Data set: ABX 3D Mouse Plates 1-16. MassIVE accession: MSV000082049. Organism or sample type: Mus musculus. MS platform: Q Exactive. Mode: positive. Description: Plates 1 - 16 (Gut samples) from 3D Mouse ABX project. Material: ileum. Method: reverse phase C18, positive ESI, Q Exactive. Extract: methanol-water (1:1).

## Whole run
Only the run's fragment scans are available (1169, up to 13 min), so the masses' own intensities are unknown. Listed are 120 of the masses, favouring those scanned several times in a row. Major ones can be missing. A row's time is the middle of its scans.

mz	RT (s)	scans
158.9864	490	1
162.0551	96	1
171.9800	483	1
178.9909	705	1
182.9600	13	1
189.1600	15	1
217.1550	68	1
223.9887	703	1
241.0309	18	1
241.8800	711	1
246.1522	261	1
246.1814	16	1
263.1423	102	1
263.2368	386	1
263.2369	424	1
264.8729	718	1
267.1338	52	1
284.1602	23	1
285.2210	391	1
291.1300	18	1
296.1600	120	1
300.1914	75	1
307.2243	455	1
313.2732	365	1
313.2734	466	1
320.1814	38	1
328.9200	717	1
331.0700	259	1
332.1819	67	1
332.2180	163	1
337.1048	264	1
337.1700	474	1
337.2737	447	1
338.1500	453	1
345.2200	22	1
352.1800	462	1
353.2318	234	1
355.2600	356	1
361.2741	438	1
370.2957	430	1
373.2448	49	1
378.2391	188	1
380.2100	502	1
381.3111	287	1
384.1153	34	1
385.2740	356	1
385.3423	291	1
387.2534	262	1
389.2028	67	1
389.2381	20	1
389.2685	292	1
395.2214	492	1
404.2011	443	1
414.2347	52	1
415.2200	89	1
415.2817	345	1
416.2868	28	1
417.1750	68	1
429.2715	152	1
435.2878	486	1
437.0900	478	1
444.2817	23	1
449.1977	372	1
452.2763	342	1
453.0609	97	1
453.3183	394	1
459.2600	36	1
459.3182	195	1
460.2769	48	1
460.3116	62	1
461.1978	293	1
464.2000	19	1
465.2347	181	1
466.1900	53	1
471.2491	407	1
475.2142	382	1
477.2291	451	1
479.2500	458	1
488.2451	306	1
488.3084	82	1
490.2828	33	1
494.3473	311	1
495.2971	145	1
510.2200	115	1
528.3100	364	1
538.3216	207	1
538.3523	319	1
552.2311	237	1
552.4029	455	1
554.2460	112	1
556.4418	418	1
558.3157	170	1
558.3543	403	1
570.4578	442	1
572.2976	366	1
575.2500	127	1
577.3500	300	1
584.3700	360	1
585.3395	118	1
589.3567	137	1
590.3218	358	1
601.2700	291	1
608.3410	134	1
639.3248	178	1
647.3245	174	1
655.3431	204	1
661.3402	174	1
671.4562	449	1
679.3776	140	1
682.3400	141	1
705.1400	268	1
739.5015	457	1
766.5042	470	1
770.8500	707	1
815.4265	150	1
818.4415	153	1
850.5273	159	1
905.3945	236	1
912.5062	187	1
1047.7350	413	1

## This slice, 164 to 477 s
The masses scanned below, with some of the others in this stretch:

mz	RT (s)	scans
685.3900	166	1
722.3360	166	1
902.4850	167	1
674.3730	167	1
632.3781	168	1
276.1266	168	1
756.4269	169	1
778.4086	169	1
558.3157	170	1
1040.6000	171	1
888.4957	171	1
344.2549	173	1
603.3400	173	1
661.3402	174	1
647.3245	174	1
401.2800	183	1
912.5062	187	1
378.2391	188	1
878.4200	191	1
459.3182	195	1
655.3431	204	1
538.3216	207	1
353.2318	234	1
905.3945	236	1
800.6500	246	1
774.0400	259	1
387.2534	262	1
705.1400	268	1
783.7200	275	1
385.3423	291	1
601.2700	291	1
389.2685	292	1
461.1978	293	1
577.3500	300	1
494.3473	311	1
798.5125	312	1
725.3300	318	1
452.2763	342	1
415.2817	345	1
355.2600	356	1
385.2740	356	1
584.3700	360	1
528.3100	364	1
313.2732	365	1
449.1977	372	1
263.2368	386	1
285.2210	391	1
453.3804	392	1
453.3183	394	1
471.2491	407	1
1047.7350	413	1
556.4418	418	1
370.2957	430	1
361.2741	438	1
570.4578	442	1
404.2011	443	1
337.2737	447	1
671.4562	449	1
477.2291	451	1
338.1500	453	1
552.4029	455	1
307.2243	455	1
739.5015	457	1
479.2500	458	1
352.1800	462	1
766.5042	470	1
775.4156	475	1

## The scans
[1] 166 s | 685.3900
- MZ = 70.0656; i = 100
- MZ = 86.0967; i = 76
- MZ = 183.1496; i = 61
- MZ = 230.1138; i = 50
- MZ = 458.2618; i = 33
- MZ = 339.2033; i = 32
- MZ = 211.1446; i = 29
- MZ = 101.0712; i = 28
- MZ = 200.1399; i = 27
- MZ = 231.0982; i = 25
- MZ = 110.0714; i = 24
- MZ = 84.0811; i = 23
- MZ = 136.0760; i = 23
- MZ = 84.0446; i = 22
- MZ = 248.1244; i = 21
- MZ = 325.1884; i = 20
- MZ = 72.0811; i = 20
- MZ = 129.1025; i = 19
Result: Tentative composition C30H53N8O10+. Estimated probability 0.70.
Fragment ions: 70.0656 = C4H8N+; 72.0811 = C4H10N+; 84.0446 = C4H6NO+; 84.0811 = C5H10N+; 86.0967 = C5H12N+; 101.0712 = C4H9N2O+; 110.0714 = C5H8N3+; 129.1025 = C6H13N2O+; 136.0760 = C8H10NO+; 183.1496 = C10H19N2O+; 200.1399 = C9H18N3O2+; 211.1446 = C11H19N2O2+; 230.1138 = C9H16N3O4+; 248.1244 = C9H18N3O5+; 458.2618 = C20H36N5O7+

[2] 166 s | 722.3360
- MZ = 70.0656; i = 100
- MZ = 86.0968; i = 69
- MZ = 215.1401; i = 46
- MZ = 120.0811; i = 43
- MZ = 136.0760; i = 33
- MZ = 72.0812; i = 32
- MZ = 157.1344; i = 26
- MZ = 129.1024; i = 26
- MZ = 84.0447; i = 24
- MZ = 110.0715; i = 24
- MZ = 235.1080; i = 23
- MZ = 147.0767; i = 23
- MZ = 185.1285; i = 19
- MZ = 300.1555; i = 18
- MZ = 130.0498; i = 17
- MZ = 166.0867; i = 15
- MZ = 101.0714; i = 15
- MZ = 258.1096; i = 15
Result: C32H48N7O12+; most likely C32H47N7O12 as [M+H]+. No structure assigned. Estimated probability 0.81.
Fragment ions: 70.0656 = C4H8N+; 72.0812 = C4H10N+; 84.0447 = C4H6NO+; 86.0968 = C5H12N+; 101.0714 = C4H9N2O+; 110.0715 = C5H8N3+; 120.0811 = C8H10N+; 129.1024 = C6H13N2O+; 130.0498 = C5H8NO3+; 136.0760 = C8H10NO+; 147.0767 = C5H11N2O3+; 157.1344 = C8H17N2O+; 166.0867 = C9H12NO2+; 185.1285 = C9H17N2O2+; 215.1401 = C10H19N2O3+; 235.1080 = C12H15N2O3+; 300.1555 = C13H22N3O5+

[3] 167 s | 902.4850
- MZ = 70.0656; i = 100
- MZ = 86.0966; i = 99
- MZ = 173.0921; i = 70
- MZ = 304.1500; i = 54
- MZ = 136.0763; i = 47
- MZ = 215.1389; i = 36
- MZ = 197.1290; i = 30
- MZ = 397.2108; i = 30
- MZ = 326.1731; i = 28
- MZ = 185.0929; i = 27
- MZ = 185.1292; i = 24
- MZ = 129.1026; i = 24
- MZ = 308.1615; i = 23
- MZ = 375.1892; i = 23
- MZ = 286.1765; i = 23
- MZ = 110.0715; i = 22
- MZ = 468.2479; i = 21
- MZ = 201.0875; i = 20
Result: Tentative composition C39H68N9O15+. Estimated probability 0.66.
Fragment ions: 70.0656 = C4H8N+; 86.0966 = C5H12N+; 110.0715 = C5H8N3+; 129.1026 = C6H13N2O+; 136.0763 = C8H10NO+; 173.0921 = C7H13N2O3+; 185.0929 = C8H13N2O3+; 185.1292 = C9H17N2O2+; 197.1290 = C10H17N2O2+; 201.0875 = C8H13N2O4+; 215.1389 = C10H19N2O3+; 286.1765 = C13H24N3O4+; 304.1500 = C12H22N3O6+; 326.1731 = C16H20N7O+; 397.2108 = C19H25N8O2+

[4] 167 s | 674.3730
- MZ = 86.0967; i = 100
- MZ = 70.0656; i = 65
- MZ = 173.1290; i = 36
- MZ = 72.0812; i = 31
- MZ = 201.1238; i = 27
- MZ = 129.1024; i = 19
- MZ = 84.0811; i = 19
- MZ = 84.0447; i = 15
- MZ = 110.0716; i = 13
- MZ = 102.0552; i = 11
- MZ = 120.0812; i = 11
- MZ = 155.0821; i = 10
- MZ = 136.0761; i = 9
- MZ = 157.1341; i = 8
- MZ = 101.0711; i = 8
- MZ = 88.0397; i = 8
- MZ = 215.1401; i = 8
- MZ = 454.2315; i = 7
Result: Low-mass fragments fit 173.1290 C8H17N2O2+, 157.1341 C8H17N2O+, 155.0821 C7H11N2O2+, 136.0761 C8H10NO+, 129.1024 C6H13N2O+, 120.0812 C8H10N+, 110.0716 C5H8N3+, 102.0552 C4H8NO2+, 101.0711 C4H9N2O+, 88.0397 C3H6NO2+, 86.0967 C5H12N+, 84.0811 C5H10N+, 84.0447 C4H6NO+, 72.0812 C4H10N+, 70.0656 C4H8N+. Formula: undetermined. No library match.

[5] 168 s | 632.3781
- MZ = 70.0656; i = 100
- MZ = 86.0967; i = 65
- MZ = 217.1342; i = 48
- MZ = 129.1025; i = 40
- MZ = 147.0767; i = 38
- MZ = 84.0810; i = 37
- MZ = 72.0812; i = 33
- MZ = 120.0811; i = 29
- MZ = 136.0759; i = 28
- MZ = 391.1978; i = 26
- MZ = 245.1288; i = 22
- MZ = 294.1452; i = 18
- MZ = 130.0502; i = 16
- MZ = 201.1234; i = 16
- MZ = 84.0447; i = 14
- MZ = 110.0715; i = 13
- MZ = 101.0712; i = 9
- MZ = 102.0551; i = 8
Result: C31H50N7O7+; most likely C31H49N7O7 as [M+H]+. No structure assigned. Estimated probability 0.90.
Fragment ions: 70.0656 = C4H8N+; 72.0812 = C4H10N+; 84.0447 = C4H6NO+; 84.0810 = C5H10N+; 86.0967 = C5H12N+; 101.0712 = C4H9N2O+; 102.0551 = C4H8NO2+; 110.0715 = C5H8N3+; 120.0811 = C8H10N+; 129.1025 = C6H13N2O+; 130.0502 = C5H8NO3+; 136.0759 = C8H10NO+; 147.0767 = C5H11N2O3+; 201.1234 = C9H17N2O3+; 217.1342 = C13H17N2O+; 245.1288 = C14H17N2O2+; 294.1452 = C14H20N3O4+; 391.1978 = C19H27N4O5+

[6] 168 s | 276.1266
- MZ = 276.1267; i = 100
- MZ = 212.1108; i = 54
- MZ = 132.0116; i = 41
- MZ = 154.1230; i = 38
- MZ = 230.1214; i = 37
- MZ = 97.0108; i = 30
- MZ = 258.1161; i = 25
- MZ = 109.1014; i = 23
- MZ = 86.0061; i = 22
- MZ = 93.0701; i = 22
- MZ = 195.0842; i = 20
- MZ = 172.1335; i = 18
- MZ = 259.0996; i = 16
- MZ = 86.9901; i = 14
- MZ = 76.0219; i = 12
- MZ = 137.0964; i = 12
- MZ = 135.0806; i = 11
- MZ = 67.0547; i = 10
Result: Tentatively 2-(7-carboxyheptyl)-1,3-thiazolidine-4-carboxylic acid, O=C(O)CCCCCCCC1NC(C(=O)O)CS1 (C12H21NO4S, [M+H]+). Estimated probability 0.68. Class: Carboxylic acids and derivatives.
Structure candidates for C12H21NO4S [M+H]+, most likely first: 2-(7-carboxyheptyl)-1,3-thiazolidine-4-carboxylic acid, O=C(O)CCCCCCCC1NC(C(=O)O)CS1 68%; not listed 32%
Fragment ions: 67.0547 = C5H7+; 76.0219 = C2H6NS+; 86.0061 = C3H4NS+; 86.9901 = C3H3OS+; 93.0701 = C7H9+; 97.0108 = C5H5S+; 109.1014 = C8H13+; 132.0116 = C4H6NO2S+; 135.0806 = C9H11O+; 137.0964 = C9H13O+; 154.1230 = C9H16NO+; 172.1335 = C9H18NO2+; 195.0842 = C11H15OS+; 212.1108 = C11H18NOS+ loss of CH2O2 + H2O; 230.1214 = C11H20NO2S+ loss of CH2O2; 258.1161 = C12H20NO3S+ loss of H2O; 259.0996 = C12H19O4S+ loss of NH3; 276.1267 = C12H22NO4S+ precursor

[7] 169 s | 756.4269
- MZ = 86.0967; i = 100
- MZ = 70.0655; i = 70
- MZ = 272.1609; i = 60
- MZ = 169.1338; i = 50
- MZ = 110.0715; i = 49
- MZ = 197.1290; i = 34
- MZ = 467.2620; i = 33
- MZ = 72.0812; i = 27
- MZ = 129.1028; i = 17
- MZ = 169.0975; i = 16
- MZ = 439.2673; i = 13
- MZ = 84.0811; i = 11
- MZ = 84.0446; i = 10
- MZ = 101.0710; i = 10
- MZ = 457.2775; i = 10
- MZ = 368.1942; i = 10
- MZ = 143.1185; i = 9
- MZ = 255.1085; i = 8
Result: Low-mass fragments fit 169.1338 C9H17N2O+, 169.0975 C8H13N2O2+, 143.1185 C7H15N2O+, 129.1028 C6H13N2O+, 110.0715 C5H8N3+, 101.0710 C4H9N2O+, 86.0967 C5H12N+, 84.0811 C5H10N+, 84.0446 C4H6NO+, 72.0812 C4H10N+, 70.0655 C4H8N+. Formula candidates: C37H62N3O13+ 0.16. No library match.

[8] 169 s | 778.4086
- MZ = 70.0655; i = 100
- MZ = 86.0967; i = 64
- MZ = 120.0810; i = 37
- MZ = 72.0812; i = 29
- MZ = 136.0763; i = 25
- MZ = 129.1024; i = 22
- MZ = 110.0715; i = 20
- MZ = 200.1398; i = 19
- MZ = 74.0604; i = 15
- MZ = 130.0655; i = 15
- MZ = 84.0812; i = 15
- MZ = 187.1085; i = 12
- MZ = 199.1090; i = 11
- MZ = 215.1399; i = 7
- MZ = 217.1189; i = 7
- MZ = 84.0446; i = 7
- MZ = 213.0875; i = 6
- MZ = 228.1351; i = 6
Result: Low-mass fragments fit 136.0763 C8H10NO+, 130.0655 C9H8N+, 129.1024 C6H13N2O+, 120.0810 C8H10N+, 110.0715 C5H8N3+, 86.0967 C5H12N+, 84.0812 C5H10N+, 84.0446 C4H6NO+, 74.0604 C3H8NO+, 72.0812 C4H10N+, 70.0655 C4H8N+. Formula: undetermined. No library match.

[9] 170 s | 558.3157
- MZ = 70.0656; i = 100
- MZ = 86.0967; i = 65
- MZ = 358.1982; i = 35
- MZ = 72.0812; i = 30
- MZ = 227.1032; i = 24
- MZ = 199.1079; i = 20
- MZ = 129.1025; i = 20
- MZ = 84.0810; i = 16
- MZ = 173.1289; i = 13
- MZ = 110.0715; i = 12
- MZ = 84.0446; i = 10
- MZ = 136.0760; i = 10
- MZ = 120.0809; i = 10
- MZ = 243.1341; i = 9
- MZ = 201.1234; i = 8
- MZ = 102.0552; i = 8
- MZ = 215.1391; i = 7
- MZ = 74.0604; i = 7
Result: Tentative composition C25H44N5O9+. This scan alone may not settle the call. Estimated probability 0.73.
Fragment ions: 70.0656 = C4H8N+; 72.0812 = C4H10N+; 74.0604 = C3H8NO+; 84.0446 = C4H6NO+; 84.0810 = C5H10N+; 86.0967 = C5H12N+; 102.0552 = C4H8NO2+; 110.0715 = C5H8N3+; 120.0809 = C8H10N+; 129.1025 = C6H13N2O+; 136.0760 = C8H10NO+; 173.1289 = C8H17N2O2+; 199.1079 = C9H15N2O3+; 201.1234 = C9H17N2O3+; 215.1391 = C10H19N2O3+; 227.1032 = C10H15N2O4+; 243.1341 = C11H19N2O4+; 358.1982 = C16H28N3O6+

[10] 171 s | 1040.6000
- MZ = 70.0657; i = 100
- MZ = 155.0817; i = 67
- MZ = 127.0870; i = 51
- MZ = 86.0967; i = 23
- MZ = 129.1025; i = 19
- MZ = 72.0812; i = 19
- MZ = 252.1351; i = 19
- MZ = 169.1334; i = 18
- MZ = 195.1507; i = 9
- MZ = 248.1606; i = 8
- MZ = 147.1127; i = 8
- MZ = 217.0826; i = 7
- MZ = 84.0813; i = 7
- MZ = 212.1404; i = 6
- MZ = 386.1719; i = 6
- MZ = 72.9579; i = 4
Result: Low-mass fragments fit 155.0817 C7H11N2O2+, 147.1127 C6H15N2O2+, 129.1025 C6H13N2O+, 127.0870 C6H11N2O+, 86.0967 C5H12N+, 84.0813 C5H10N+, 72.0812 C4H10N+, 70.0657 C4H8N+. Formula: undetermined. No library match.

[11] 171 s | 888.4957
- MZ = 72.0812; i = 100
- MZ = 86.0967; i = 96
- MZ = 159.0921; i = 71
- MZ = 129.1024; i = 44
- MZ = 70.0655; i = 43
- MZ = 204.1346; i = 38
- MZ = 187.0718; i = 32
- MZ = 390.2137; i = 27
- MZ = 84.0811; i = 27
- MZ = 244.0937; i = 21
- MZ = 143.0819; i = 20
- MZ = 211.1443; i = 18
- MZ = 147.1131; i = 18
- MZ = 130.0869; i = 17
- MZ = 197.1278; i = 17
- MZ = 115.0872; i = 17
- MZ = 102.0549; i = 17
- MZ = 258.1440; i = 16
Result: Tentative composition C41H66N11O11+. Estimated probability 0.65.
Fragment ions: 70.0655 = C4H8N+; 72.0812 = C4H10N+; 84.0811 = C5H10N+; 86.0967 = C5H12N+; 102.0549 = C4H8NO2+; 115.0872 = C5H11N2O+; 129.1024 = C6H13N2O+; 130.0869 = C6H12NO2+; 143.0819 = C6H11N2O2+; 147.1131 = C6H15N2O2+; 159.0921 = C10H11N2+; 187.0718 = C7H11N2O4+; 204.1346 = C8H18N3O3+; 211.1443 = C11H19N2O2+

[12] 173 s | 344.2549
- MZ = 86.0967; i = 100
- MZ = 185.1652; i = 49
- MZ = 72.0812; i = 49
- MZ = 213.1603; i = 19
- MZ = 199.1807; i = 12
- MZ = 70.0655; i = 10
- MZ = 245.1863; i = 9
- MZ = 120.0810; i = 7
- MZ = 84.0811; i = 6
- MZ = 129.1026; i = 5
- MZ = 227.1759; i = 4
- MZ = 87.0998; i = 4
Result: C17H34N3O4+; most likely C17H33N3O4 as [M+H]+. No structure assigned. Estimated probability 0.98.
Structure candidates for C17H33N3O4 [M+H]+, most likely first: Val-Ile-Ile, CCC(C)C(NC(=O)C(NC(=O)C(N)C(C)C)C(C)CC)C(=O)O 6%; Val-Ile-Leu, CCC(C)C(NC(=O)C(N)C(C)C)C(=O)NC(CC(C)C)C(=O)O 4%; Val-Leu-Ile, CCC(C)C(NC(=O)C(CC(C)C)NC(=O)C(N)C(C)C)C(=O)O 3%; not listed 87%
Fragment ions: 70.0655 = C4H8N+; 72.0812 = C4H10N+; 84.0811 = C5H10N+; 86.0967 = C5H12N+; 120.0810 = C8H10N+; 129.1026 = C6H13N2O+; 185.1652 = C10H21N2O+; 199.1807 = C11H23N2O+; 213.1603 = C11H21N2O2+; 245.1863 = C12H25N2O3+ loss of C5H9NO

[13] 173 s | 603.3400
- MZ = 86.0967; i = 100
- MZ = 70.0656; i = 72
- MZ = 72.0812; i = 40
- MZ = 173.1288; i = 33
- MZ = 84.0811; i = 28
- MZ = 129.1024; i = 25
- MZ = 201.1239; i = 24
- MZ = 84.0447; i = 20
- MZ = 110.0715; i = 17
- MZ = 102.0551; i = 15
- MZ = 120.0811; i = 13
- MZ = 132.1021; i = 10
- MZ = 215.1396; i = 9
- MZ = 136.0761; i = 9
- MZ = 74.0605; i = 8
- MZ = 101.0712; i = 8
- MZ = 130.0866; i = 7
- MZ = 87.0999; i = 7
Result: Low-mass fragments fit 173.1288 C8H17N2O2+, 136.0761 C8H10NO+, 132.1021 C6H14NO2+, 130.0866 C6H12NO2+, 129.1024 C6H13N2O+, 120.0811 C8H10N+, 110.0715 C5H8N3+, 102.0551 C4H8NO2+, 101.0712 C4H9N2O+, 86.0967 C5H12N+, 84.0811 C5H10N+, 84.0447 C4H6NO+, 74.0605 C3H8NO+, 72.0812 C4H10N+, 70.0656 C4H8N+. Formula: undetermined. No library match.

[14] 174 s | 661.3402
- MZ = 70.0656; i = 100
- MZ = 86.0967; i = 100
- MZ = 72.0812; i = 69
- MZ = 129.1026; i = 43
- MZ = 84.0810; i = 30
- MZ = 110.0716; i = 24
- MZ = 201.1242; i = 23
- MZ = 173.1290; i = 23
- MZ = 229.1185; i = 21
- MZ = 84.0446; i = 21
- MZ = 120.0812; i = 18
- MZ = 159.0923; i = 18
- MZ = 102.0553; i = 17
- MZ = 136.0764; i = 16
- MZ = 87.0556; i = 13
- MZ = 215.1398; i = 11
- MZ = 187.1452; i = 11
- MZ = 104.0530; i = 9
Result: Low-mass fragments fit 173.1290 C8H17N2O2+, 159.0923 C10H11N2+, 136.0764 C8H10NO+, 129.1026 C6H13N2O+, 120.0812 C8H10N+, 110.0716 C5H8N3+, 102.0553 C4H8NO2+, 87.0556 C3H7N2O+, 86.0967 C5H12N+, 84.0810 C5H10N+, 84.0446 C4H6NO+, 72.0812 C4H10N+, 70.0656 C4H8N+. Formula candidates: C28H49N6O12+ 0.21. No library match.

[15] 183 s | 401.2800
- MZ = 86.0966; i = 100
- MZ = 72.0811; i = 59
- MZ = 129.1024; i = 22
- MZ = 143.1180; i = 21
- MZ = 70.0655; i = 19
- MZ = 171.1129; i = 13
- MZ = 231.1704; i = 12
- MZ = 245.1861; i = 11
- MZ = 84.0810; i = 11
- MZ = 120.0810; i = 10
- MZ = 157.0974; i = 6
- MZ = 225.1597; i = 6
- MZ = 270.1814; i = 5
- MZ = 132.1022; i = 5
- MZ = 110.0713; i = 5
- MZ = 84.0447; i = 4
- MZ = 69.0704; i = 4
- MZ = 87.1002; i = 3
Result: Formula candidates: C24H37N2O3+ 0.75. If right, neutral C24H36N2O3, [M+H]+. Under C24H37N2O3+: fragments: 245.1861 C12H25N2O3+, 231.1704 C11H23N2O3+, 225.1597 C12H21N2O2+, 171.1129 C8H15N2O2+, 157.0974 C7H13N2O2+, 143.1180 C7H15N2O+, 132.1022 C6H14NO2+, 129.1024 C6H13N2O+, 120.0810 C8H10N+, 86.0966 C5H12N+, 84.0810 C5H10N+, 84.0447 C4H6NO+, 72.0811 C4H10N+, 70.0655 C4H8N+. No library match.

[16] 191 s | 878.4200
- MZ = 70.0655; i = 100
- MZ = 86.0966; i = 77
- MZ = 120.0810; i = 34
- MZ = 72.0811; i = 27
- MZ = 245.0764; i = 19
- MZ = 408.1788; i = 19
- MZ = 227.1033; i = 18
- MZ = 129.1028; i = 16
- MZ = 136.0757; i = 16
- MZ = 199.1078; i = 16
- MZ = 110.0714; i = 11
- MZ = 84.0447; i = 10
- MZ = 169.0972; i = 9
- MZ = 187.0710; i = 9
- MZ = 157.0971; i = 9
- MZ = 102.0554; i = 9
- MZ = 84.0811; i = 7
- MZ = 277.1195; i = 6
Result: Tentative composition C46H56N9O9+. Estimated probability 0.52.
Fragment ions: 70.0655 = C4H8N+; 72.0811 = C4H10N+; 84.0447 = C4H6NO+; 84.0811 = C5H10N+; 86.0966 = C5H12N+; 102.0554 = C4H8NO2+; 110.0714 = C5H8N3+; 120.0810 = C8H10N+; 129.1028 = C6H13N2O+; 136.0757 = C8H10NO+; 157.0971 = C7H13N2O2+; 169.0972 = C8H13N2O2+; 187.0710 = C7H11N2O4+; 199.1078 = C9H15N2O3+; 245.0764 = C9H13N2O6+

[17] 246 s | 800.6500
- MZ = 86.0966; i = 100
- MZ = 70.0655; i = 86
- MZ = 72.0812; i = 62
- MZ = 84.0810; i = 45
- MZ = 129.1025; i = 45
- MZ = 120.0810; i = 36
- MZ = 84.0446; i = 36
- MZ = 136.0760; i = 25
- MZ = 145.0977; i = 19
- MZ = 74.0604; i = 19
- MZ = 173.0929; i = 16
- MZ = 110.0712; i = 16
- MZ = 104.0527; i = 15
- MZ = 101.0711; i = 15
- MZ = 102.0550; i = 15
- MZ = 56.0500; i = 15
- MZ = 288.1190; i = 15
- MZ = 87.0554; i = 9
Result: Low-mass fragments fit 145.0977 C6H13N2O2+, 136.0760 C8H10NO+, 129.1025 C6H13N2O+, 120.0810 C8H10N+, 110.0712 C5H8N3+, 102.0550 C4H8NO2+, 101.0711 C4H9N2O+, 87.0554 C3H7N2O+, 86.0966 C5H12N+, 84.0810 C5H10N+, 84.0446 C4H6NO+, 74.0604 C3H8NO+, 72.0812 C4H10N+, 70.0655 C4H8N+, 56.0500 C3H6N+. Formula: undetermined. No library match.

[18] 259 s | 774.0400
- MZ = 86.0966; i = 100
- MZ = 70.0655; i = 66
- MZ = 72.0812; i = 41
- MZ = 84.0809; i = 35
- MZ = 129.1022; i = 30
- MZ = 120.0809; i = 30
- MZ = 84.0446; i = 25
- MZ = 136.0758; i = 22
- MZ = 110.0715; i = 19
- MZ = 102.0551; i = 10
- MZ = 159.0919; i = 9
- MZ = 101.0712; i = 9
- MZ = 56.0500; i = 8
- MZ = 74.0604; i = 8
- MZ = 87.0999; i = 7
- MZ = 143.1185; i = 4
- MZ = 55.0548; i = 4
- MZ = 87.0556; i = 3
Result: Low-mass fragments fit 159.0919 C10H11N2+, 136.0758 C8H10NO+, 129.1022 C6H13N2O+, 120.0809 C8H10N+, 110.0715 C5H8N3+, 102.0551 C4H8NO2+, 101.0712 C4H9N2O+, 86.0966 C5H12N+, 84.0809 C5H10N+, 84.0446 C4H6NO+, 74.0604 C3H8NO+, 72.0812 C4H10N+, 70.0655 C4H8N+, 56.0500 C3H6N+. Formula: undetermined. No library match.

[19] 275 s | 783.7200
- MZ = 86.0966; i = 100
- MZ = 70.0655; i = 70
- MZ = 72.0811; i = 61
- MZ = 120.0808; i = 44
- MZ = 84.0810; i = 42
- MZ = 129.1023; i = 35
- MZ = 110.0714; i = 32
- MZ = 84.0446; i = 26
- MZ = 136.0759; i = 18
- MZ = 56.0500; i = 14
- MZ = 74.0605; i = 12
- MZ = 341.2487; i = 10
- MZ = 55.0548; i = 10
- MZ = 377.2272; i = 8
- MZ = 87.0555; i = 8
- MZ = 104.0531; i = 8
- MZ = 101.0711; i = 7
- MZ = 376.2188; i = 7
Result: Low-mass fragments fit 136.0759 C8H10NO+, 129.1023 C6H13N2O+, 120.0808 C8H10N+, 110.0714 C5H8N3+, 101.0711 C4H9N2O+, 87.0555 C3H7N2O+, 86.0966 C5H12N+, 84.0810 C5H10N+, 84.0446 C4H6NO+, 74.0605 C3H8NO+, 72.0811 C4H10N+, 70.0655 C4H8N+, 56.0500 C3H6N+, 55.0548 C4H7+. Formula: undetermined. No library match.

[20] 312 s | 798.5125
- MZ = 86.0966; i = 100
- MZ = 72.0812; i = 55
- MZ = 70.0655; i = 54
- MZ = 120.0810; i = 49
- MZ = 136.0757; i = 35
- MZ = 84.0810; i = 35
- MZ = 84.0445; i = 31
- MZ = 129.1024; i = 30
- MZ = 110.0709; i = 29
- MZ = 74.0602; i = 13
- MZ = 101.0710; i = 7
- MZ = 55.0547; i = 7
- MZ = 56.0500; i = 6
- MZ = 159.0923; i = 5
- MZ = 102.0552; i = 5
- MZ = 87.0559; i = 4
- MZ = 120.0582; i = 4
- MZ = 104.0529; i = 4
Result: Low-mass fragments fit 136.0757 C8H10NO+, 129.1024 C6H13N2O+, 120.0810 C8H10N+, 110.0709 C5H8N3+, 101.0710 C4H9N2O+, 86.0966 C5H12N+, 84.0810 C5H10N+, 84.0445 C4H6NO+, 74.0602 C3H8NO+, 72.0812 C4H10N+, 70.0655 C4H8N+, 56.0500 C3H6N+, 55.0547 C4H7+. Formula: undetermined. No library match.

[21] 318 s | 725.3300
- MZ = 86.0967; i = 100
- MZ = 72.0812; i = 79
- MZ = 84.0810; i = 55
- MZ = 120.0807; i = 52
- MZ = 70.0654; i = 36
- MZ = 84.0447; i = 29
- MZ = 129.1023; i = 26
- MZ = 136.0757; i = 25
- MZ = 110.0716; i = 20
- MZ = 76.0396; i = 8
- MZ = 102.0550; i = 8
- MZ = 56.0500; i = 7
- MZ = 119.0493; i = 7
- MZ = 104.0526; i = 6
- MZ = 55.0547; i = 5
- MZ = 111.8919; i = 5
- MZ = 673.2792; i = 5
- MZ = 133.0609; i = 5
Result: Low-mass fragments fit 136.0757 C8H10NO+, 129.1023 C6H13N2O+, 120.0807 C8H10N+, 110.0716 C5H8N3+, 102.0550 C4H8NO2+, 86.0967 C5H12N+, 84.0810 C5H10N+, 84.0447 C4H6NO+, 76.0396 C2H6NO2+, 72.0812 C4H10N+, 70.0654 C4H8N+, 56.0500 C3H6N+, 55.0547 C4H7+. Formula candidates: C26H53N4O19+ 0.16. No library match.

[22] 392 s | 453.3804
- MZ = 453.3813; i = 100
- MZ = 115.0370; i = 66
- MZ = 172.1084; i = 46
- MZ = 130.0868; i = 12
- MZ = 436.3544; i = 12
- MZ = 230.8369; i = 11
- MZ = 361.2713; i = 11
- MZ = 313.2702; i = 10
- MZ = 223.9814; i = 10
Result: Losses from the precursor: NH3 to 436.3544. Low-mass fragments fit 172.1084 C7H14N3O2+, 130.0868 C6H12NO2+. Formula: undetermined. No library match.

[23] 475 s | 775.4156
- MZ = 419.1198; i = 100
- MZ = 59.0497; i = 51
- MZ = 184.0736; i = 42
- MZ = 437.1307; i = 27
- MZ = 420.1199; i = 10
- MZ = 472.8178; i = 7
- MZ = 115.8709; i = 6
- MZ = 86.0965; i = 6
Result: Low-mass fragments fit 86.0965 C5H12N+, 59.0497 C3H7O+. Formula: undetermined. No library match.

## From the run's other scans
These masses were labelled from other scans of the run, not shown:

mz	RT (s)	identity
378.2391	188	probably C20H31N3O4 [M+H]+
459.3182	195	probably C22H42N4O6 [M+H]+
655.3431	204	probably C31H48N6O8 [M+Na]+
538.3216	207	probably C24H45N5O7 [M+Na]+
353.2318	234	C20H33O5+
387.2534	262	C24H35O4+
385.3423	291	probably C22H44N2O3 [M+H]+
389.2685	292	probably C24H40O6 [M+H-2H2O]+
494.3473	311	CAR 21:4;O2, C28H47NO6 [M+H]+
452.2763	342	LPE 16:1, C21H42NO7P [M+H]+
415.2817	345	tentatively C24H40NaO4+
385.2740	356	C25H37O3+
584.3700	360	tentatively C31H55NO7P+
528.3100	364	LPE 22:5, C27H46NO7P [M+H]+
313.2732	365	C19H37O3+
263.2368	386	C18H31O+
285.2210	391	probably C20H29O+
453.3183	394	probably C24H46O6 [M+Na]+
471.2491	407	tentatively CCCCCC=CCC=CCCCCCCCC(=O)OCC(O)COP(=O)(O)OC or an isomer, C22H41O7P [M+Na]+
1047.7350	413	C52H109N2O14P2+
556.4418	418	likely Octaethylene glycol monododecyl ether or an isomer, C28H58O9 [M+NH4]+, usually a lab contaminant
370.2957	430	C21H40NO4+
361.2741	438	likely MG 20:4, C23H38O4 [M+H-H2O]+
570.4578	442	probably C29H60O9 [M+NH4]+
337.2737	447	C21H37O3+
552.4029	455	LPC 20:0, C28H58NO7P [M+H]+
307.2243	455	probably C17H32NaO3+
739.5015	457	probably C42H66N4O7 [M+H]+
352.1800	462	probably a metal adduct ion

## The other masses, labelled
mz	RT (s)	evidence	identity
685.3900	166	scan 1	tentatively C30H53N8O10+
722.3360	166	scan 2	probably C32H47N7O12 [M+H]+
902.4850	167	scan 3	tentatively C39H68N9O15+
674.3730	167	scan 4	unassigned
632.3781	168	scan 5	probably C31H49N7O7 [M+H]+
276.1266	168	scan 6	tentatively 2-(7-carboxyheptyl)-1,3-thiazolidine-4-carboxylic acid, C12H21NO4S [M+H]+
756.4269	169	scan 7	unassigned
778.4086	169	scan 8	unassigned
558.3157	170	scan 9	tentatively C25H44N5O9+
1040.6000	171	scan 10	unassigned
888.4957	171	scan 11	tentatively C41H66N11O11+
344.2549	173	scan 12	probably C17H33N3O4 [M+H]+
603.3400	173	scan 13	unassigned
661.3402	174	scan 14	unassigned
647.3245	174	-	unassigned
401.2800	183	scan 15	unassigned
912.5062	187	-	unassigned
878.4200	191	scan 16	tentatively C46H56N9O9+
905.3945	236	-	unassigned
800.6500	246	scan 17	unassigned
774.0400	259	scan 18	unassigned
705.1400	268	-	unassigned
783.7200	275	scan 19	unassigned
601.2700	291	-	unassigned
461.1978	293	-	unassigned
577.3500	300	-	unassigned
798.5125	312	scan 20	unassigned
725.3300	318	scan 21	unassigned
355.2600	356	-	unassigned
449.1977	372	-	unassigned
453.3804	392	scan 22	unassigned
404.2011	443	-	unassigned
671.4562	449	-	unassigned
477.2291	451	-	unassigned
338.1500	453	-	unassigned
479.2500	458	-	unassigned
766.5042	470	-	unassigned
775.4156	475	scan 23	unassigned